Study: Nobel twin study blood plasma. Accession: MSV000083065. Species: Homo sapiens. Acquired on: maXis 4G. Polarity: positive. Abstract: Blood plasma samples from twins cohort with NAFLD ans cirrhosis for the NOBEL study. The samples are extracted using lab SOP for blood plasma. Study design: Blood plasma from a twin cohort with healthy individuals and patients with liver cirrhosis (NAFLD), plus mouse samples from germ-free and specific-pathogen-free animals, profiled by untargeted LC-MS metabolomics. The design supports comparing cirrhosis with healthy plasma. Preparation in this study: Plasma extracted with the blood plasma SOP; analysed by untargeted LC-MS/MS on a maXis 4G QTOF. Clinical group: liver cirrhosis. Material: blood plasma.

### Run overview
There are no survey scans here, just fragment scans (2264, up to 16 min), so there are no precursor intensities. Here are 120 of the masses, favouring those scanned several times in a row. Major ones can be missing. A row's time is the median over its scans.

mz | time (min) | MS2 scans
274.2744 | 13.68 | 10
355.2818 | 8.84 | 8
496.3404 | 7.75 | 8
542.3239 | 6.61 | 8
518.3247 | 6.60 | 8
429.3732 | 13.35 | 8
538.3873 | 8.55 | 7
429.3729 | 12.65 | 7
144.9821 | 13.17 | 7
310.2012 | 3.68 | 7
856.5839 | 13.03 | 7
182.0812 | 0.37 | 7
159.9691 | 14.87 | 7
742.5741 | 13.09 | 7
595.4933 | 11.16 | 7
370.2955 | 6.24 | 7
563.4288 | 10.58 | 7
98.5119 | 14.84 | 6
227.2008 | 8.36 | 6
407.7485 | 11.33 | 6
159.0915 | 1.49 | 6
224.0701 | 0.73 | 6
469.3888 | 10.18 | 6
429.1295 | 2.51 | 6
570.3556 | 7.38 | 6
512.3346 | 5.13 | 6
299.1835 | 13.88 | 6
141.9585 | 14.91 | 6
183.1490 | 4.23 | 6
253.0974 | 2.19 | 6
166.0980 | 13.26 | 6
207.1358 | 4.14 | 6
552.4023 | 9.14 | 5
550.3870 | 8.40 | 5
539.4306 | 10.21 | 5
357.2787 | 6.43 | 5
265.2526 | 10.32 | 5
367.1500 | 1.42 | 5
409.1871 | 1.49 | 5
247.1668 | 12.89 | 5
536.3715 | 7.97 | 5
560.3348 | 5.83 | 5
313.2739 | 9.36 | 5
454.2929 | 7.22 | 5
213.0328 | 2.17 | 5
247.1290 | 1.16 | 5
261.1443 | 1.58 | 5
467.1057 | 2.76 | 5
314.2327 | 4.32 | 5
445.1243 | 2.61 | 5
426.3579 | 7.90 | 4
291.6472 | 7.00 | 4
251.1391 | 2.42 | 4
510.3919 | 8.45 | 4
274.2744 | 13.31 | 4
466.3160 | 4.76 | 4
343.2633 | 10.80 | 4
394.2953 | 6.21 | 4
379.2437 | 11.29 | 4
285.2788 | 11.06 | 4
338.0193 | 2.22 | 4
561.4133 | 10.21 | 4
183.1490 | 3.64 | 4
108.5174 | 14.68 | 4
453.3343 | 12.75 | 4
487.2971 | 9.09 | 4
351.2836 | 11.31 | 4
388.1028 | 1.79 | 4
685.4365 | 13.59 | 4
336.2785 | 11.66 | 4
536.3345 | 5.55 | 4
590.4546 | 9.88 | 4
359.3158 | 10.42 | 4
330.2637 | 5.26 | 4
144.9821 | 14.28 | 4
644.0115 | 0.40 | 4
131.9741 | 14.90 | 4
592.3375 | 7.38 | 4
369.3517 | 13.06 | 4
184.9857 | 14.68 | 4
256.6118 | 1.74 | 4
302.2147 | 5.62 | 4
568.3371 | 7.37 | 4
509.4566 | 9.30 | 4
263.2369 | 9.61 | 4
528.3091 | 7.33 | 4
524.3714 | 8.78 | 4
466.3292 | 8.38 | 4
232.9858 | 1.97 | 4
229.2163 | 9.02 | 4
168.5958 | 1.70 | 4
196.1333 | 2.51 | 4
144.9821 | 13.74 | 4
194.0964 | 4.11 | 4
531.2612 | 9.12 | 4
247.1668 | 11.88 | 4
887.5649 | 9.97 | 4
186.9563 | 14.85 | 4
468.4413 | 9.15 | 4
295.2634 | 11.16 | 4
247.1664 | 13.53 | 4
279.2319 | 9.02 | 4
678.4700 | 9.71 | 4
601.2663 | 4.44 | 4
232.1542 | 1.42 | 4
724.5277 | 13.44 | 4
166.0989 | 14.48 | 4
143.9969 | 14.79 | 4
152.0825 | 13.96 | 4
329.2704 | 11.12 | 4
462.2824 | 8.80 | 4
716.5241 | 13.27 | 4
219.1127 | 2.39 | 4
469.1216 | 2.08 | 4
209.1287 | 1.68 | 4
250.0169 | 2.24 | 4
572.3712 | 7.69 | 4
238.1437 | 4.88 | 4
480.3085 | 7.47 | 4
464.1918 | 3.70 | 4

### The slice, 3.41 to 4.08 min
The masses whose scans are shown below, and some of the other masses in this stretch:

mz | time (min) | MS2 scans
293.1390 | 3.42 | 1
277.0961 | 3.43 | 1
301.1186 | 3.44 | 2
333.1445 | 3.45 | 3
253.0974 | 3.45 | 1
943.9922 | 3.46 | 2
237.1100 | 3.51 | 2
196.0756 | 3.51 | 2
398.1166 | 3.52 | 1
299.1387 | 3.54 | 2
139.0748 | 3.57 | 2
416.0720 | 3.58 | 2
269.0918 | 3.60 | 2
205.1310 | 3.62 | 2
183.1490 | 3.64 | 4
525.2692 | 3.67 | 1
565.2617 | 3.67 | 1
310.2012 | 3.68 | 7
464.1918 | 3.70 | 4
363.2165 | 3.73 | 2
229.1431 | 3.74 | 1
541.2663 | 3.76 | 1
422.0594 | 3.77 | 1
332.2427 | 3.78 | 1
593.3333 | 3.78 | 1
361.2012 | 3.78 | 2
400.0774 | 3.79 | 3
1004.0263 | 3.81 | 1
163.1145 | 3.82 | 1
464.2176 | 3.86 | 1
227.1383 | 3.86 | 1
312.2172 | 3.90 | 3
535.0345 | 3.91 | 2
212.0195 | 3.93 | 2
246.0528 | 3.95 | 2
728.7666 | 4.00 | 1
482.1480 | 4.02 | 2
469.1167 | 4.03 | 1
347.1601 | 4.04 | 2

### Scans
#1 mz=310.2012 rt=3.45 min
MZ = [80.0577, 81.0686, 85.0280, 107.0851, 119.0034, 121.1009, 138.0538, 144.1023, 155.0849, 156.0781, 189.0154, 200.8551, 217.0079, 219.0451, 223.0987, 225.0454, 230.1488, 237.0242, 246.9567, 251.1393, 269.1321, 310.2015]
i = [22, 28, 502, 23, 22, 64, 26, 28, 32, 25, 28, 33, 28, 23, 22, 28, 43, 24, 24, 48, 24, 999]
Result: The ion is C17H28NO4+. Class: Fatty Acyls.
Peaks: 85.0280 C4H5O2+ | 107.0851 C8H11+ | 121.1009 C9H13+ | 138.0538 C7H8NO2+ | 144.1023 C7H14NO2+ | 155.0849 C12H11+ | 310.2015 C17H28NO4+ precursor

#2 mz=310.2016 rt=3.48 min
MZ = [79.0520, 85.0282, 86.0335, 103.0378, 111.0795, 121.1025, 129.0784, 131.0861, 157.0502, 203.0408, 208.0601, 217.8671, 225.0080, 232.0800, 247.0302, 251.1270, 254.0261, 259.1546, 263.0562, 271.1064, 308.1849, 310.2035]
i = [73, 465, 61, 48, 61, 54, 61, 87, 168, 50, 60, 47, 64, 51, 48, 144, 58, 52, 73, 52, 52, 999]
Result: Precursor loses C3H9N to 251.1270. Small ions: 85.0282 C4H5O2+.

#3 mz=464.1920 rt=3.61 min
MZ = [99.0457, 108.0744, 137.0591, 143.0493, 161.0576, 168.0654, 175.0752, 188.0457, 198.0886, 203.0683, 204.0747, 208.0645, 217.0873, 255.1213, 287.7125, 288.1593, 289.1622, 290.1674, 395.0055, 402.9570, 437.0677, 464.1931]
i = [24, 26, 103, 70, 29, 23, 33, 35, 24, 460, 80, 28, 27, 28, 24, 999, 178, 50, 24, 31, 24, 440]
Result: Best ion formula, uncertain: C23H30NO9+. This scan alone may not settle the call.
Peaks: 137.0591 C8H9O2+ | 143.0493 C10H7O+ | 288.1593 C17H22NO3+ | 464.1931 C23H30NO9+ precursor

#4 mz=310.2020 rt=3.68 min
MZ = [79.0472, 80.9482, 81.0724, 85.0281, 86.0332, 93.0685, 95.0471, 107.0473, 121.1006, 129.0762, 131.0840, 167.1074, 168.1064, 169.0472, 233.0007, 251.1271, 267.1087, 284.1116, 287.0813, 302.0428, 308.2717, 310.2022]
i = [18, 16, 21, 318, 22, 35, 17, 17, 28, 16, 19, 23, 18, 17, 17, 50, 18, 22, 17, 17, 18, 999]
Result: Best ion formula, uncertain: C17H28NO4+.
Peaks: 85.0281 C4H5O2+ | 121.1006 C9H13+ | 167.1074 C10H15O2+ | 251.1271 C14H19O4+ | 310.2022 C17H28NO4+ precursor

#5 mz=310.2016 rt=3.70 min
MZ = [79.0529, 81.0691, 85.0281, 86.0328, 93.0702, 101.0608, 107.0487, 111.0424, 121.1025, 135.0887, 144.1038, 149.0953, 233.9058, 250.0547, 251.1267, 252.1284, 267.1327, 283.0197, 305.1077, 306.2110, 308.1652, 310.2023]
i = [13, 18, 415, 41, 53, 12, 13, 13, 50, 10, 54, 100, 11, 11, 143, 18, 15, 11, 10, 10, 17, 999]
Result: The ion is C17H28NO4+. Class: Fatty Acyls.
Peaks: 81.0691 C6H9+ | 85.0281 C4H5O2+ | 93.0702 C7H9+ | 149.0953 C10H13O+ | 251.1267 C14H19O4+ | 310.2023 C17H28NO4+ precursor

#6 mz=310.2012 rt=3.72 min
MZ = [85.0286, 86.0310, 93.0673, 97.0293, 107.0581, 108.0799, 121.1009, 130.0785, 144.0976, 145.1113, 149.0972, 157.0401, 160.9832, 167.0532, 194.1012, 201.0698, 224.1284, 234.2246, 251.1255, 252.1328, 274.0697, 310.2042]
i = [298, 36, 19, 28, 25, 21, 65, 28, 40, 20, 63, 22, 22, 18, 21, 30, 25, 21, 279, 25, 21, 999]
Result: Small ions: 121.1009 C9H13+, 85.0286 C4H5O2+.

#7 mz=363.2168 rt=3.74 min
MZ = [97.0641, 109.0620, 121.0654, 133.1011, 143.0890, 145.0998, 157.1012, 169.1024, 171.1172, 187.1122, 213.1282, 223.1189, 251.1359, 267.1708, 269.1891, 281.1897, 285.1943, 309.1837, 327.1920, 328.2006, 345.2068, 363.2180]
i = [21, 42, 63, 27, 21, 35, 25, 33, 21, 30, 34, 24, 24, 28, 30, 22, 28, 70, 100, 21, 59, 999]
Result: The ion is C21H31O5+.

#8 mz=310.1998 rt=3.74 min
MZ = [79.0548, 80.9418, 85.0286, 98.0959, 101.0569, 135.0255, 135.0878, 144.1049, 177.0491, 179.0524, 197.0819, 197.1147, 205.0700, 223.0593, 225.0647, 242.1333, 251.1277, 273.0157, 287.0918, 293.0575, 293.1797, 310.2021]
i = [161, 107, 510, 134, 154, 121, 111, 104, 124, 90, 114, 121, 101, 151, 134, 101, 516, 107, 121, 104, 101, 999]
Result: The ion is C17H28NO4+. This scan alone may not settle the call.

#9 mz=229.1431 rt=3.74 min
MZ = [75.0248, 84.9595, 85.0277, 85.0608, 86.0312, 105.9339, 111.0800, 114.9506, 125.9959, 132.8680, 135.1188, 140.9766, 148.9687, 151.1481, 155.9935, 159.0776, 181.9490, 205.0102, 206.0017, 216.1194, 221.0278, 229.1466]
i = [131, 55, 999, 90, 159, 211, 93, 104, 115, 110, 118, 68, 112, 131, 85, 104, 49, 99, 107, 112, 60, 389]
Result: Best ion formula, uncertain: C12H21O4+. Possibly formed in the source.

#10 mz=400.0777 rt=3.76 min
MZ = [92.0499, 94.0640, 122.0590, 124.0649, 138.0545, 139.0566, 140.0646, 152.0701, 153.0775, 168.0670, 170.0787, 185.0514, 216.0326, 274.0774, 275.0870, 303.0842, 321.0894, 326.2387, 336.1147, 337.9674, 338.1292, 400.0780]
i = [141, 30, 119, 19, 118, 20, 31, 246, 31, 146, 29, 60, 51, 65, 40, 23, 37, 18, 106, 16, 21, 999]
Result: [M+H]+ of C16H15F2N3O5S, probably COc1ccnc(CS(=O)(=O)c2nc3ccc(OC(F)F)cc3[nH]2)c1OC. Class: Benzimidazoles.
Possible structures for C16H15F2N3O5S [M+H]+ (probability): 0.78 COc1ccnc(CS(=O)(=O)c2nc3ccc(OC(F)F)cc3[nH]2)c1OC | 0.22 other
Peaks: 94.0640 C6H8N+ | 122.0590 C7H8NO+ | 138.0545 C7H8NO2+ (piece *c1nccc(OC)c1OC) | 152.0701 C8H10NO2+ (piece *Cc1nccc(OC)c1OC) | 153.0775 C8H11NO2+• | 168.0670 C5H11FNO4+ | 274.0774 C14H10F2N3O+ | 336.1147 C16H16F2N3O3+ | 400.0780 C16H16F2N3O5S+ precursor

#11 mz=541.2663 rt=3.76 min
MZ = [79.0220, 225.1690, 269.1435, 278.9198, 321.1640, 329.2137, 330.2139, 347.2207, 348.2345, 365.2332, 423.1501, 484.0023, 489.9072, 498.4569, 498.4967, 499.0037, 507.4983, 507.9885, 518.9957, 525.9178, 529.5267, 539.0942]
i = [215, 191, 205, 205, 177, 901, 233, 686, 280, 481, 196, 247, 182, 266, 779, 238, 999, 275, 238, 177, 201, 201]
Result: Best ion formula, uncertain: C27H41O11+. This scan alone may not settle the call. Much of the strong signal is not assigned to this ion.

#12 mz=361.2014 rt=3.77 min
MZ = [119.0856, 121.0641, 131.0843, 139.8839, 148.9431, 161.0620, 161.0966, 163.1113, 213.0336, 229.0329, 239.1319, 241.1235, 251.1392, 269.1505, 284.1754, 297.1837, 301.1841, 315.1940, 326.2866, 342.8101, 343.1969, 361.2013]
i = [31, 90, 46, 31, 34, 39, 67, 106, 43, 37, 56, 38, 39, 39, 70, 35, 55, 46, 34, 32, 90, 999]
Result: Ion C21H29O5+, likely [M+H]+ of C21H28O5; structure open.

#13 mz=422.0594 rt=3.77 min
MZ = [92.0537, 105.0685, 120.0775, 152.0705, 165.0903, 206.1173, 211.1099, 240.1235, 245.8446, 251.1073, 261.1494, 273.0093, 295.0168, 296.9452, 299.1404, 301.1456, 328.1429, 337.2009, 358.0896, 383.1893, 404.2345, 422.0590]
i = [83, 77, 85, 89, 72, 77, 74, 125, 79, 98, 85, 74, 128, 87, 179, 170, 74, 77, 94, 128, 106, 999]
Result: Elutes with scan 10, and the two masses fit one molecule, C16H15F2N3O5S, as [M+H]+ there and [M+Na]+ here. So this ion is probably C16H15F2N3NaO5S+.

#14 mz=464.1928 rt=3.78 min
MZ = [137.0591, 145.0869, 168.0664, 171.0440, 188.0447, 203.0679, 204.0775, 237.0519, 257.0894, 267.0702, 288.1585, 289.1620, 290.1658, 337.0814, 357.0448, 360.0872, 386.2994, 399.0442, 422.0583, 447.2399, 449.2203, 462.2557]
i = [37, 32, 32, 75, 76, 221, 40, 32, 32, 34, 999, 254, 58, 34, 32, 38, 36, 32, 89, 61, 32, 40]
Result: Best ion formula, uncertain: C23H30NO9+. This scan alone may not settle the call.
Peaks: 171.0440 C11H7O2+ | 288.1585 C17H22NO3+

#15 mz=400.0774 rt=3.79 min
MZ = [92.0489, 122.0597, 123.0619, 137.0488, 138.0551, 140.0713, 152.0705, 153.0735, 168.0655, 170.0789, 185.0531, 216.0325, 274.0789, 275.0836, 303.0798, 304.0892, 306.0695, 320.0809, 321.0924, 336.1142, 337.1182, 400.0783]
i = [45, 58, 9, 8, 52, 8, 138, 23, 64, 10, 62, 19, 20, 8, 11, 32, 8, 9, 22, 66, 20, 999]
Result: [M+H]+ of C16H15F2N3O5S, probably COc1ccnc(CS(=O)(=O)c2nc3ccc(OC(F)F)cc3[nH]2)c1OC. Class: Benzimidazoles.
Possible structures for C16H15F2N3O5S [M+H]+ (probability): 0.80 COc1ccnc(CS(=O)(=O)c2nc3ccc(OC(F)F)cc3[nH]2)c1OC | 0.20 other
Peaks: 92.0489 C6H6N+ | 122.0597 C7H8NO+ | 185.0531 C8H10FN2S+ | 274.0789 C14H10F2N3O+ | 304.0892 C15H12F2N3O2+ | 306.0695 C14H13FN3O2S+ | 336.1142 C16H16F2N3O3+ | 400.0783 C16H16F2N3O5S+ precursor

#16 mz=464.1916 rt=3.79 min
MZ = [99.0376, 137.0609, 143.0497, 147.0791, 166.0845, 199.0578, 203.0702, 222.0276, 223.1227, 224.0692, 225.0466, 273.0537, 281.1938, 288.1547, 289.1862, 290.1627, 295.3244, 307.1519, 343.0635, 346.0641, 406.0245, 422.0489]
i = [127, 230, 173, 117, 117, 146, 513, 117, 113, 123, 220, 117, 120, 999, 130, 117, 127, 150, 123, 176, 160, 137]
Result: Best ion formula, uncertain: C23H30NO9+.

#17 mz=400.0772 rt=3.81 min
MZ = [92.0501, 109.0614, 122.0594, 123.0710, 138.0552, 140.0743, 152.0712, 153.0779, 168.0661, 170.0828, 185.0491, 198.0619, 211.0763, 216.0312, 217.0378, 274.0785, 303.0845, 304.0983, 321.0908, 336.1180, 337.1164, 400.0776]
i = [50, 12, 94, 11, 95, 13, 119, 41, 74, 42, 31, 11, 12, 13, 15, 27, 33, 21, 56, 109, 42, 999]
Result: [M+H]+ of C16H15F2N3O5S, probably COc1ccnc(CS(=O)(=O)c2nc3ccc(OC(F)F)cc3[nH]2)c1OC. Class: Benzimidazoles.
Possible structures for C16H15F2N3O5S [M+H]+ (probability): 0.78 COc1ccnc(CS(=O)(=O)c2nc3ccc(OC(F)F)cc3[nH]2)c1OC | 0.22 other
Peaks: 109.0614 C2H9N2O3+ | 122.0594 C7H8NO+ | 140.0743 C7H9FN2+• | 153.0779 C8H11NO2+• | 217.0378 C8H8FNO5+• | 274.0785 C14H10F2N3O+ | 321.0908 C15H13F2N3O3+• | 400.0776 C16H16F2N3O5S+ precursor

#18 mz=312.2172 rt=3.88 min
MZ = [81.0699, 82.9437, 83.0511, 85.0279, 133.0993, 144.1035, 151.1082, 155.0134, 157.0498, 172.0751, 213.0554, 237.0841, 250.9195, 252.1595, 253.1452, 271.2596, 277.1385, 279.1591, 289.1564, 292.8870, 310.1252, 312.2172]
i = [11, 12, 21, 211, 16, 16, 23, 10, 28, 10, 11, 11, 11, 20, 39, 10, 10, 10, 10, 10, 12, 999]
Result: The ion is C17H30NO4+. Class: Fatty Acyls.
Peaks: 81.0699 C6H9+ | 85.0279 C4H5O2+ | 157.0498 C7H9O4+ | 252.1595 C14H22NO3+ | 312.2172 C17H30NO4+ precursor

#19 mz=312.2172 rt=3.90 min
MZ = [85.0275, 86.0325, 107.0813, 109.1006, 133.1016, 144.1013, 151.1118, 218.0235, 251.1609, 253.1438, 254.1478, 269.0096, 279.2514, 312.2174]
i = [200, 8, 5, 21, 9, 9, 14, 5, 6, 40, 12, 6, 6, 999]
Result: acylcarnitine; CAR 10:2; C17H29NO4; [M+H]+.
Peaks: 85.0275 C4H5O2+ | 109.1006 C8H13+ | 133.1016 C10H13+ | 144.1013 C7H14NO2+ | 151.1118 C10H15O+ | 253.1438 C14H21O4+ | 312.2174 C17H30NO4+ precursor

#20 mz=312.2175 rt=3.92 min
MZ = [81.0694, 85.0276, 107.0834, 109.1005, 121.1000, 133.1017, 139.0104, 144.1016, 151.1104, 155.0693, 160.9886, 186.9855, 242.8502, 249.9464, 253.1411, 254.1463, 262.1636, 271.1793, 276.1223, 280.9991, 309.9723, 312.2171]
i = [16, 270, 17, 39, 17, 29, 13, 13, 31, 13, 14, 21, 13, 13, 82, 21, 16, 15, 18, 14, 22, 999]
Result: Lipid: CAR 10:2 (C17H29NO4, [M+H]+). Double-bond position and branching are not determined.
Peaks: 81.0694 C6H9+ | 85.0276 C4H5O2+ | 109.1005 C8H13+ | 121.1000 C9H13+ | 133.1017 C10H13+ | 144.1016 C7H14NO2+ | 155.0693 C8H11O3+ | 312.2171 C17H30NO4+ precursor

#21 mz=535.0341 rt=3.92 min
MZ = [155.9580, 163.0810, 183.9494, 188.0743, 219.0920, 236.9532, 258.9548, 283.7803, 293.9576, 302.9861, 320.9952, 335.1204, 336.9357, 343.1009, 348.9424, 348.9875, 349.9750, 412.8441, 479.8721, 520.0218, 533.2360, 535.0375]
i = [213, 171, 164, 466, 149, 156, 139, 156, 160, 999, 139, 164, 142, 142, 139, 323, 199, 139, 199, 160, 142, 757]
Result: Likely inorganic or metal-containing ion.

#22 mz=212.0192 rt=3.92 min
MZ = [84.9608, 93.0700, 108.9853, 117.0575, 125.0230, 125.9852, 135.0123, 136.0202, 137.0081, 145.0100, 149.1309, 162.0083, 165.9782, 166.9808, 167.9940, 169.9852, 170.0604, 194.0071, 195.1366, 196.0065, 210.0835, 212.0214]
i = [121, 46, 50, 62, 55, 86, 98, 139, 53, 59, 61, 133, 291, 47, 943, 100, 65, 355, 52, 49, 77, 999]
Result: Precursor loses C2H6O to 165.9782. Small ions: 125.0230 C6H5O3+.

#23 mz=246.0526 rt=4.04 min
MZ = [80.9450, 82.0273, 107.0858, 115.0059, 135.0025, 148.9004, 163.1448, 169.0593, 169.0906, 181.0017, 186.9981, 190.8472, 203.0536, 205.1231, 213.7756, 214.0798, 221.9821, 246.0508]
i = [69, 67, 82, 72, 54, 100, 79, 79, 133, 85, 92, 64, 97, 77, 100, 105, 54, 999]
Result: The ion is C14H9NNaO2+. This ion alone may not settle the call.

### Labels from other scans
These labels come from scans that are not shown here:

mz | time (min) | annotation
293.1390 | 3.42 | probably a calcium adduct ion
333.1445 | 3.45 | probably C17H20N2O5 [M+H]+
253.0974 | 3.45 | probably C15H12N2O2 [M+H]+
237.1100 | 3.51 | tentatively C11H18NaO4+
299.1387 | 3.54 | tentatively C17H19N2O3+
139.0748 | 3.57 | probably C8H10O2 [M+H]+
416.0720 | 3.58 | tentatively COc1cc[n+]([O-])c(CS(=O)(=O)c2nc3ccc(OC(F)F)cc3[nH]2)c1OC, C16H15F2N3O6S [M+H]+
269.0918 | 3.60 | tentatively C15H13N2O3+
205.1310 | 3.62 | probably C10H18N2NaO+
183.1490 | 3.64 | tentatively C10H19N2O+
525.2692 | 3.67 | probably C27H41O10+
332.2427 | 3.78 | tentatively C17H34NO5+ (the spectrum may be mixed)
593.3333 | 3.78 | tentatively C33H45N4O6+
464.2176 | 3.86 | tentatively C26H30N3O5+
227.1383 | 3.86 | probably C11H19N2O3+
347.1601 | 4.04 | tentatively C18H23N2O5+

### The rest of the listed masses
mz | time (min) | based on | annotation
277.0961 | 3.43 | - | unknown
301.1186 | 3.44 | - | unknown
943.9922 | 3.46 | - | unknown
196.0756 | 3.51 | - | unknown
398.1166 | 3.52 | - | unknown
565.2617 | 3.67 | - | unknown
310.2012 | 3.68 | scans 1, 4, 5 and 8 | C17H28NO4+
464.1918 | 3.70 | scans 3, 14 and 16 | tentatively C23H30NO9+
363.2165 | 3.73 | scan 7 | probably C21H31O5+
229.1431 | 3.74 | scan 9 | tentatively C12H21O4+
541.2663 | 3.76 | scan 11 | tentatively C27H41O11+ (the spectrum may be mixed)
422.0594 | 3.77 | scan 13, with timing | probably [M+Na]+ of the molecule that gives 400.0774 (C16H15F2N3O5S)
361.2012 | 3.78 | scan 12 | probably C21H28O5 [M+H]+
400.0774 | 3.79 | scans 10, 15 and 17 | likely COc1ccnc(CS(=O)(=O)c2nc3ccc(OC(F)F)cc3[nH]2)c1OC, C16H15F2N3O5S [M+H]+
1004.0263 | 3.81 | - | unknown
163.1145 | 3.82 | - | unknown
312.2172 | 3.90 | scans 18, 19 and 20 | CAR 10:2, C17H29NO4 [M+H]+
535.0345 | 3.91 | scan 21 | probably an inorganic or metal-containing ion
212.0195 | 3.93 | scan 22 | unknown
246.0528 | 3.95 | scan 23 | probably C14H9NNaO2+
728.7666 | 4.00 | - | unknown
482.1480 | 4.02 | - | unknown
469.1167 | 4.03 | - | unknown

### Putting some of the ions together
- At 3.79 min, 2 masses probably come from one molecule, likely COc1ccnc(CS(=O)(=O)c2nc3ccc(OC(F)F)cc3[nH]2)c1OC (C16H15F2N3O5S): 400.0774 [M+H]+ and 422.0594 [M+Na]+.